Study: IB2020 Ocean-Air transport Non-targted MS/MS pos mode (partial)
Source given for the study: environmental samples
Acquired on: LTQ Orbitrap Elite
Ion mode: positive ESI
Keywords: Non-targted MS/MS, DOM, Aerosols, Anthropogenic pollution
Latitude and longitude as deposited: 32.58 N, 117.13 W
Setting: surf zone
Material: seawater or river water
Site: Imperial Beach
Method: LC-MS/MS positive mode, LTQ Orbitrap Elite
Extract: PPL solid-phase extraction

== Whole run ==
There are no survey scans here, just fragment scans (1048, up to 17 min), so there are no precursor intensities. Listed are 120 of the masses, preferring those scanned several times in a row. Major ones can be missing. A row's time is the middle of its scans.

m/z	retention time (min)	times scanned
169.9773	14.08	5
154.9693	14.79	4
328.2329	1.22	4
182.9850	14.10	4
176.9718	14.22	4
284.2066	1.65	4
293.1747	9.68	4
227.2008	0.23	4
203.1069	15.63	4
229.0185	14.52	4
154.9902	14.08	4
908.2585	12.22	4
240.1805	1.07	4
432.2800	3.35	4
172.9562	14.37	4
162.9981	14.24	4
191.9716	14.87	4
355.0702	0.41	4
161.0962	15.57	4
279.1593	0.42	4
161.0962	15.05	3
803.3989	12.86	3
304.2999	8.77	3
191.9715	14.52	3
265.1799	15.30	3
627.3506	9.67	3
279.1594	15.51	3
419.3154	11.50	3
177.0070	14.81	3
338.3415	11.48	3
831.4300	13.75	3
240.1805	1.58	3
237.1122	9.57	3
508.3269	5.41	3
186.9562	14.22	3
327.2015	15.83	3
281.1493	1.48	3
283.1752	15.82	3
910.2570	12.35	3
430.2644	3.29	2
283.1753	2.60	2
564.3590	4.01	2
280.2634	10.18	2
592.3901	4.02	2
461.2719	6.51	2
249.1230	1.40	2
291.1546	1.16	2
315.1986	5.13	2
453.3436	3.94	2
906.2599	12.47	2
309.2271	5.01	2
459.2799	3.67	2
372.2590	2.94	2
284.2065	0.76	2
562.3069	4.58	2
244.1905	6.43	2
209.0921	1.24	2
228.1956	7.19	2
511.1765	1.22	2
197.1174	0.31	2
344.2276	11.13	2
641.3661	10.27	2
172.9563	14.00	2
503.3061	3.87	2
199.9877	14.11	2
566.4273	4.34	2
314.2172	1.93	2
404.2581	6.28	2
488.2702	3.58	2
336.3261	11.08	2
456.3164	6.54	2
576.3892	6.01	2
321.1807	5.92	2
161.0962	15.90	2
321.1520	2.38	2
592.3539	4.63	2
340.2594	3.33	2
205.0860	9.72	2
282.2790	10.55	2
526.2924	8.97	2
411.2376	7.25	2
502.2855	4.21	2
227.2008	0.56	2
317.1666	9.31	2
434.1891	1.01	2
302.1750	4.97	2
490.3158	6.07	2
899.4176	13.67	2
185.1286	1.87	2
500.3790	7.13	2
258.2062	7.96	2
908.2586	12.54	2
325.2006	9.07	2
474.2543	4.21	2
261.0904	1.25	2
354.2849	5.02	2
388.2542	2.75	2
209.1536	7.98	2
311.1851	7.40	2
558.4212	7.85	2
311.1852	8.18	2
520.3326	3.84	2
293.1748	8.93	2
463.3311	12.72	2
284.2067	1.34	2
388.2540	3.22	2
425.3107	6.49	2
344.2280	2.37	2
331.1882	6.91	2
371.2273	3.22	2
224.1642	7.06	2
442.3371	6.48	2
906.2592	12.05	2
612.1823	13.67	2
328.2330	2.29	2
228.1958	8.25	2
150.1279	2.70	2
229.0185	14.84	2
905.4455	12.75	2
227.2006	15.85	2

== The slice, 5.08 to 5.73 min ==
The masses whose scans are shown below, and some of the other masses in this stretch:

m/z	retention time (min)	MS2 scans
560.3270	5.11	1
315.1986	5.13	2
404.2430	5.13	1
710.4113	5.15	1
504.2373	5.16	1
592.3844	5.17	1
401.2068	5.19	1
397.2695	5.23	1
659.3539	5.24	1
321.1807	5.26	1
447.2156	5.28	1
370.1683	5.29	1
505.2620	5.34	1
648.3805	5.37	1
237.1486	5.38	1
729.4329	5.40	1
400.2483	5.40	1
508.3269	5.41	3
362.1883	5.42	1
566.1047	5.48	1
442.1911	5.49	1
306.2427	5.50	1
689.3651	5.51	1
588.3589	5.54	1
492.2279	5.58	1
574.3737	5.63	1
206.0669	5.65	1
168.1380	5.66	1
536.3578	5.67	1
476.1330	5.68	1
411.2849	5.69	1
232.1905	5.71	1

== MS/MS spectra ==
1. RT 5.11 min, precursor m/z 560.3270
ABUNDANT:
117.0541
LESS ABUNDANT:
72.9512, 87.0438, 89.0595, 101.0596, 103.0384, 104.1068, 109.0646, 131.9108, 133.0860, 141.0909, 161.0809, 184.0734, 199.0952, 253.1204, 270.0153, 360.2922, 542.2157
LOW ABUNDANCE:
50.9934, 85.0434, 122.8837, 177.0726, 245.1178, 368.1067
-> C24H50NO13+; most likely C24H46O13 as [M+NH4]+. No structure assigned. A better scan would help confirm this.
Structure candidates for C24H46O13 [M+NH4]+, most likely first: CCOC(=O)CCOCCOCCOCCOCCOCCOCCOCCOCCOCC(=O)OC, p=0.09; COC(=O)CCCOCCOCCOCCOCCOCCOCCOCCOCCOCC(=O)OC (in silico), p=0.04; COC(=O)COCCOCCOCCOCCOCCOCCOCCOCCOCCOCC(C)=O (in silico), p=0.03; something else, p=0.84
Peaks: 87.0438 = C4H7O2+; 89.0595 = C4H9O2+; 101.0596 = C5H9O2+; 103.0384 = C4H7O3+; 109.0646 = C7H9O+; 117.0541 = C5H9O3+; 133.0860 = C6H13O3+; 141.0909 = C8H13O2+; 161.0809 = C7H13O4+; 199.0952 = C10H15O4+; 253.1204 = C17H17O2+

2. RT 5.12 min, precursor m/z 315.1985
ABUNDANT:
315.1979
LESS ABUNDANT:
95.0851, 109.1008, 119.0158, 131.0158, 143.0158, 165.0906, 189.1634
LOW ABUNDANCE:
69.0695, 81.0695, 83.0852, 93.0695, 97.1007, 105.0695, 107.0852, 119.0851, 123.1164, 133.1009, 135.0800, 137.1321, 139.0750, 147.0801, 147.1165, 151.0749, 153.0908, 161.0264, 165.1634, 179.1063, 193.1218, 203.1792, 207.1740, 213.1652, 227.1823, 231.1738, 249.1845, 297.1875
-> Losses from the precursor: H2O to 297.1875. Candidate ion formulas, none certain: C17H31O3S+ 0.71. Under C17H31O3S+: fragments: 297.1875 C17H29O2S+, 249.1845 C16H25O2+, 231.1738 C16H23O+, 227.1823 C14H27S+, 207.1740 C14H23O+, 203.1792 C15H23+, 193.1218 C12H17O2+, 189.1634 C14H21+, 179.1063 C11H15O2+, 165.1634 C12H21+, 165.0906 C10H13O2+, 161.0264 C6H9O3S+, 153.0908 C9H13O2+, 151.0749 C9H11O2+, 147.1165 C11H15+, 147.0801 C10H11O+, 143.0158 C6H7O2S+, 139.0750 C8H11O2+, 137.1321 C10H17+, 135.0800 C9H11O+, 133.1009 C10H13+, 131.0158 C5H7O2S+, 123.1164 C9H15+, 119.0851 C9H11+, 119.0158 C4H7O2S+, 109.1008 C8H13+, 107.0852 C8H11+, 105.0695 C8H9+, 97.1007 C7H13+, 95.0851 C7H11+, 93.0695 C7H9+, 83.0852 C6H11+, 81.0695 C6H9+, 69.0695 C5H9+.

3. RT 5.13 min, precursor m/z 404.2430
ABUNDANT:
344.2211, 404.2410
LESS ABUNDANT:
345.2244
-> Ion formula probably C23H34NO5+.
Peaks: 344.2211 = C21H30NO3+ (C2H4O2 lost); 404.2410 = C23H34NO5+ precursor

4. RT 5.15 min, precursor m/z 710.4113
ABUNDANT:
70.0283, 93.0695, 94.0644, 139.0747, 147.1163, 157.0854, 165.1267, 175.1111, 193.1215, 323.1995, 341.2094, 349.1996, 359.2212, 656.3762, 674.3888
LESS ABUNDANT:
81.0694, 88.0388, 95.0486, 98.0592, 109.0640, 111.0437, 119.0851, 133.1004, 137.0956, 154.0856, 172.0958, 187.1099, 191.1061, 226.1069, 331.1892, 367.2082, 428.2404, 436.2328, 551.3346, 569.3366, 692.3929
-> Ion formula probably C37H60NO12+.
Peaks: 70.0283 = C3H4NO+; 81.0694 = C6H9+; 88.0388 = C3H6NO2+; 93.0695 = C7H9+; 94.0644 = C6H8N+; 95.0486 = C6H7O+; 98.0592 = C5H8NO+; 109.0640 = C7H9O+; 111.0437 = C6H7O2+; 119.0851 = C9H11+; 133.1004 = C10H13+; 137.0956 = C9H13O+; 139.0747 = C8H11O2+; 147.1163 = C11H15+; 154.0856 = C8H12NO2+; 157.0854 = C8H13O3+; 165.1267 = C11H17O+; 172.0958 = C8H14NO3+; 175.1111 = C12H15O+; 191.1061 = C12H15O2+; 193.1215 = C12H17O2+; 226.1069 = C11H16NO4+; 323.1995 = C22H27O2+; 331.1892 = C20H27O4+; 341.2094 = C22H29O3+; 349.1996 = C20H29O5+; 359.2212 = C22H31O4+; 428.2404 = C25H34NO5+; 436.2328 = C23H34NO7+; 551.3346 = C34H47O6+; 656.3762 = C37H54NO9+ (3 H2O lost); 674.3888 = C37H56NO10+ (2 H2O lost)

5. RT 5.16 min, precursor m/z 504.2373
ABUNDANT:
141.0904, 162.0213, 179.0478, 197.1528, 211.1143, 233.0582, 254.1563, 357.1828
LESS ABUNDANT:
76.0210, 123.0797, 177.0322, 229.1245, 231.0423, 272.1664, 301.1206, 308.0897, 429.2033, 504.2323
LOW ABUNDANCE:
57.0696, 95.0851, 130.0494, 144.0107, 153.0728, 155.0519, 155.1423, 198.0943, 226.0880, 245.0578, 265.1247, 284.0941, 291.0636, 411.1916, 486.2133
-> C22H38N3O8S+; most likely C22H37N3O8S as [M+H]+. No structure assigned.
Peaks: 76.0210 = C2H6NS+; 123.0797 = C8H11O+; 130.0494 = C5H8NO3+; 141.0904 = C8H13O2+; 153.0728 = C9H13S+; 162.0213 = C5H8NO3S+; 197.1528 = C12H21O2+; 211.1143 = C12H19OS+; 229.1245 = C12H21O2S+; 254.1563 = C14H24NOS+; 272.1664 = C14H26NO2S+; 301.1206 = C13H21N2O4S+; 308.0897 = C10H18N3O6S+ (C12H20O2 lost); 357.1828 = C17H29N2O4S+ (C5H9NO4 lost); 429.2033 = C20H33N2O6S+ (C2H5NO2 lost); 504.2323 = C22H38N3O8S+ precursor

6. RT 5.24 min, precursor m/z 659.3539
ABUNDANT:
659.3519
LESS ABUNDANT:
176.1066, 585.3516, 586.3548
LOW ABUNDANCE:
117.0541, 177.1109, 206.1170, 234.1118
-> Losses from the precursor: C2H2O3 to 585.3516. Fragments with one fitting formula: 117.0541 C5H9O3+. Candidate ion formulas, none certain: C36H55N2O5S2+ 0.25.

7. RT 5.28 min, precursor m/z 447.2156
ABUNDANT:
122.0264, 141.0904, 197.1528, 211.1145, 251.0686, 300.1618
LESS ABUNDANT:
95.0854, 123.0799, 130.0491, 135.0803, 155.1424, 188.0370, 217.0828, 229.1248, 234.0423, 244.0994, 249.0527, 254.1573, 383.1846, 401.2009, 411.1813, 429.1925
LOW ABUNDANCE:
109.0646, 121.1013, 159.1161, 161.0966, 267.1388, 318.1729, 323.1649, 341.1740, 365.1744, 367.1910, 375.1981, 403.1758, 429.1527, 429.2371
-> Ion formula probably C20H35N2O7S+.
Peaks: 95.0854 = C7H11+; 121.1013 = C9H13+; 122.0264 = C3H8NO2S+; 123.0799 = C8H11O+; 130.0491 = C5H8NO3+; 135.0803 = C9H11O+; 141.0904 = C8H13O2+; 155.1424 = C10H19O+; 188.0370 = C7H10NO3S+; 197.1528 = C12H21O2+; 211.1145 = C12H19OS+; 229.1248 = C12H21O2S+; 234.0423 = C8H12NO5S+; 244.0994 = C11H18NO3S+; 249.0527 = C8H13N2O5S+ (C12H22O2 lost); 251.0686 = C8H15N2O5S+ (C12H20O2 lost); 254.1573 = C14H24NOS+ (C6H11NO6 lost); 300.1618 = C15H26NO3S+ (C5H9NO4 lost); 318.1729 = C15H28NO4S+ (C5H7NO3 lost); 341.1740 = C13H29N2O6S+ (C7H6O lost); 383.1846 = C15H31N2O7S+ (C5H4 lost); 403.1758 = C19H31O7S+ (CH4N2 lost)

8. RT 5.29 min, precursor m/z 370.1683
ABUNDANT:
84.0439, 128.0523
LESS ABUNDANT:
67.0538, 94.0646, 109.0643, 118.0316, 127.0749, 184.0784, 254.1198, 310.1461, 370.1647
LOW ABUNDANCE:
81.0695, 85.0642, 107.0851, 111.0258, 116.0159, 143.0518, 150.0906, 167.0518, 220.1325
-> C18H28NO5S+; most likely C18H27NO5S as [M+H]+. No structure assigned.
Peaks: 67.0538 = C5H7+; 84.0439 = C4H6NO+; 94.0646 = C6H8N+; 109.0643 = C7H9O+; 116.0159 = C4H6NOS+; 118.0316 = C4H8NOS+; 127.0749 = C7H11O2+; 128.0523 = C6H10NS+; 184.0784 = C9H14NOS+ (C9H14O4 lost); 254.1198 = C13H20NO2S+ (C5H8O3 lost); 310.1461 = C16H24NO3S+ (C2H4O2 lost); 370.1647 = C18H28NO5S+ precursor

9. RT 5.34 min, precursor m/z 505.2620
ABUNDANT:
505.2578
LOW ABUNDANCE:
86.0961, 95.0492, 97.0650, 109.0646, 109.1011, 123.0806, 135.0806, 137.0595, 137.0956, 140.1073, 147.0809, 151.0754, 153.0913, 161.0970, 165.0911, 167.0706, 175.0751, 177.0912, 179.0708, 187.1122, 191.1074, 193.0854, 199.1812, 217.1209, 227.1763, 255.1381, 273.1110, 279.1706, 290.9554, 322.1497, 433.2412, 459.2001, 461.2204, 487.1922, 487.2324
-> Fragments with one fitting formula: 137.0956 C9H13O+, 137.0595 C8H9O2+, 109.1011 C8H13+, 109.0646 C7H9O+, 97.0650 C6H9O+, 95.0492 C6H7O+, 86.0961 C5H12N+. Often a marker: 86.0961 (leucine or isoleucine immonium); isomers are possible.

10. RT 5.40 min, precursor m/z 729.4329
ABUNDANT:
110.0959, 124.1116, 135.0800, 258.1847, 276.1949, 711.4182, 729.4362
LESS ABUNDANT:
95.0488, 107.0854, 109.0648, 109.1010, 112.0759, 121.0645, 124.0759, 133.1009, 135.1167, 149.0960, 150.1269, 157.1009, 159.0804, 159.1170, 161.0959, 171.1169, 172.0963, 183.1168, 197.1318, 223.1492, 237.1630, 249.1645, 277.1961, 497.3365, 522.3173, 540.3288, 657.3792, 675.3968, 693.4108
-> C40H61N2O10+; most likely C40H60N2O10 as [M+H]+. No structure assigned.
Peaks: 95.0488 = C6H7O+; 107.0854 = C8H11+; 109.0648 = C7H9O+; 109.1010 = C8H13+; 110.0959 = C7H12N+; 112.0759 = C6H10NO+; 121.0645 = C8H9O+; 124.0759 = C7H10NO+; 124.1116 = C8H14N+; 133.1009 = C10H13+; 135.0800 = C9H11O+; 135.1167 = C10H15+; 149.0960 = C10H13O+; 150.1269 = C10H16N+; 157.1009 = C12H13+; 159.0804 = C11H11O+; 159.1170 = C12H15+; 161.0959 = C11H13O+; 171.1169 = C13H15+; 172.0963 = C8H14NO3+; 183.1168 = C14H15+; 197.1318 = C15H17+; 237.1630 = C18H21+; 258.1847 = C17H24NO+; 276.1949 = C17H26NO2+; 497.3365 = C30H45N2O4+; 540.3288 = C32H46NO6+ (C8H15NO4 lost); 675.3968 = C40H55N2O7+ (3 H2O lost); 693.4108 = C40H57N2O8+ (2 H2O lost); 711.4182 = C40H59N2O9+ (H2O lost); 729.4362 = C40H61N2O10+ precursor

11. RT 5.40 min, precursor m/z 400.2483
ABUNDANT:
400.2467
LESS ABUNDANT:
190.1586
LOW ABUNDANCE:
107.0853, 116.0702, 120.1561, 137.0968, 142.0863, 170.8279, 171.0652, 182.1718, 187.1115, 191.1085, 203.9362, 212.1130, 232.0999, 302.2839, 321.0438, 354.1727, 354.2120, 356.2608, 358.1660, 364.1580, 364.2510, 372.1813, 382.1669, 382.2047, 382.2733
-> Ion formula probably C24H34NO4+.
Peaks: 116.0702 = C5H10NO2+; 142.0863 = C7H12NO2+; 187.1115 = C13H15O+; 190.1586 = C13H20N+; 400.2467 = C24H34NO4+ precursor

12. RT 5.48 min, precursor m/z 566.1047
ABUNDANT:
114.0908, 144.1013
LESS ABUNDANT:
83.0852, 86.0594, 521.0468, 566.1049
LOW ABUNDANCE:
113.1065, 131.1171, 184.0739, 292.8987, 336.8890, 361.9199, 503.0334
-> Fragments with one fitting formula: 144.1013 C7H14NO2+, 114.0908 C6H12NO+, 86.0594 C4H8NO+, 83.0852 C6H11+.

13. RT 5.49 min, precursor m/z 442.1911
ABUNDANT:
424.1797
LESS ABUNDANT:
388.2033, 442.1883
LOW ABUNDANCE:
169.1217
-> Losses from the precursor: H2O to 424.1797. Candidate ion formulas, none certain: C23H34Cl2NO3+ 0.17.

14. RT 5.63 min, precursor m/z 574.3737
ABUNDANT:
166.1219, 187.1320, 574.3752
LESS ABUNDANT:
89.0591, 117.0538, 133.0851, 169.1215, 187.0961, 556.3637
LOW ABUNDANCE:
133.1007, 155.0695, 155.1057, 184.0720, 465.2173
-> Fragments with one fitting formula: 169.1215 C10H17O2+, 166.1219 C10H16NO+, 133.0851 C6H13O3+, 117.0538 C5H9O3+, 89.0591 C4H9O2+.

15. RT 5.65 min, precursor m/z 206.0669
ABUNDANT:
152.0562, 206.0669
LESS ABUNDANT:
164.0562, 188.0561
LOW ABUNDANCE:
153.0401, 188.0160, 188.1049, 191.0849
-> C8H8N5O2+; most likely C8H7N5O2 as [M+H]+. No structure assigned. Likely class: Imidazopyrimidines.
Structure candidates for C8H7N5O2 [M+H]+, most likely first: N-(6-oxo-1,7-dihydropurin-2-yl)prop-2-enamide, C=CC(=O)Nc1nc2nc[nH]c2c(=O)[nH]1, p=0.10; 3-[(6-oxo-1,7-dihydropurin-2-yl)amino]prop-2-enal, O=CC=CNc1nc2nc[nH]c2c(=O)[nH]1, p=0.04; something else, p=0.86
Peaks: 152.0562 = C5H6N5O+ (C3H2O lost); 153.0401 = C5H5N4O2+ (C3H3N lost); 164.0562 = C6H6N5O+ (C2H2O lost); 188.0561 = C8H6N5O+ (H2O lost); 206.0669 = C8H8N5O2+ precursor

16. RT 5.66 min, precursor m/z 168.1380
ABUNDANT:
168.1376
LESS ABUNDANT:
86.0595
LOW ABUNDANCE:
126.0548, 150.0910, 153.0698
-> The ion is C10H18NO+.
Peaks: 86.0595 = C4H8NO+ (C6H10 lost); 168.1376 = C10H18NO+ precursor

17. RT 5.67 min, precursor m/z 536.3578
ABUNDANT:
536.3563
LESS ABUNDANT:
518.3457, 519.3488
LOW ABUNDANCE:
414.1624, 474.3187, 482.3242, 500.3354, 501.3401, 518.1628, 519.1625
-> Ion formula probably C30H50NO7+.
Peaks: 474.3187 = C28H44NO5+ (C2H6O2 lost); 482.3242 = C30H44NO4+ (3 H2O lost); 500.3354 = C30H46NO5+ (2 H2O lost); 518.3457 = C30H48NO6+ (H2O lost); 536.3563 = C30H50NO7+ precursor

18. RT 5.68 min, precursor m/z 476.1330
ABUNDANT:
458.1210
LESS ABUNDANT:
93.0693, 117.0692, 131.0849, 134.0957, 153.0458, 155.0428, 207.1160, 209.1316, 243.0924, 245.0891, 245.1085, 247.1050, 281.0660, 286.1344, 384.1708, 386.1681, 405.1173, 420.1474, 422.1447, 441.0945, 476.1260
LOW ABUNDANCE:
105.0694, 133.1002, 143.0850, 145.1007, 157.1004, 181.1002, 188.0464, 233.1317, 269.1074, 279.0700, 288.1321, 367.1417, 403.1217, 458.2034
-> Losses from the precursor: H2O to 458.1210, H2O + NH3 to 441.0945. Fragments with one fitting formula: 134.0957 C9H12N+, 131.0849 C10H11+, 117.0692 C9H9+, 93.0693 C7H9+.

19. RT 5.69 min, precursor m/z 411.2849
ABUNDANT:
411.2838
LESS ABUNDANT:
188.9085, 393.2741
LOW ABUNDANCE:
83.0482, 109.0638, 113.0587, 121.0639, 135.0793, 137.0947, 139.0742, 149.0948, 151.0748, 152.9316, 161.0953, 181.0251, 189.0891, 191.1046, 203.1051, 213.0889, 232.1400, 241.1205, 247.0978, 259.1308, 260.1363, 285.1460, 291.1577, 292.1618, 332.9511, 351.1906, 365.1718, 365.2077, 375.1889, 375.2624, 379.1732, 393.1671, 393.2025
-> Ion formula probably C22H39N2O5+.
Structure candidates for C22H38N2O5 [M+H]+, most likely first: CC1CCC=C2CC3OC(=O)C(CNCCCN(CCO)CCO)C3C(O)C21C, p=0.14; COCCCOc1cc(CC(CC(N)C(O)CNC(C)=O)C(C)C)ccc1OC, p=0.04; something else, p=0.82
Peaks: 109.0638 = C7H9O+; 113.0587 = C6H9O2+; 137.0947 = C9H13O+; 149.0948 = C10H13O+; 203.1051 = C13H15O2+; 375.2624 = C22H35N2O3+ (2 H2O lost); 393.2741 = C22H37N2O4+ (H2O lost); 411.2838 = C22H39N2O5+ precursor

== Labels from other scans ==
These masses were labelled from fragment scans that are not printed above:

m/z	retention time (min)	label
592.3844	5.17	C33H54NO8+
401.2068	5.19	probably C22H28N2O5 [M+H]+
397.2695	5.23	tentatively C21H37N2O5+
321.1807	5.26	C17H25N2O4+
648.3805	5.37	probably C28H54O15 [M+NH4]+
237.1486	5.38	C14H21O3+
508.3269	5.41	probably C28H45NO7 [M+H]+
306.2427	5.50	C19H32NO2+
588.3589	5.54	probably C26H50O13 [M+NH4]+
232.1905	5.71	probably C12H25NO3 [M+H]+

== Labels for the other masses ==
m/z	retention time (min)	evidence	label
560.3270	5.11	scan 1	probably C24H46O13 [M+NH4]+
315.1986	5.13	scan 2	unknown
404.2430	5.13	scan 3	tentatively C23H34NO5+
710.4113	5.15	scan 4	tentatively C37H60NO12+
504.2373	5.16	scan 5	probably C22H37N3O8S [M+H]+
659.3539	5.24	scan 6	unknown
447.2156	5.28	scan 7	tentatively C20H35N2O7S+
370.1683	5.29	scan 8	probably C18H27NO5S [M+H]+
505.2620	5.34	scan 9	unknown
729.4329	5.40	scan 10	probably C40H60N2O10 [M+H]+
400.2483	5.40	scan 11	tentatively C24H34NO4+
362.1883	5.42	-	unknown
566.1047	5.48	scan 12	unknown
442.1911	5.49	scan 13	unknown
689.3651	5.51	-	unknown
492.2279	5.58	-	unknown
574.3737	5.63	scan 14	unknown
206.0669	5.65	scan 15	probably C8H7N5O2 [M+H]+
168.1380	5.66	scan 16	C10H18NO+
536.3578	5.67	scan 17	tentatively C30H50NO7+
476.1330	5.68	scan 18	unknown
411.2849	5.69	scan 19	tentatively C22H39N2O5+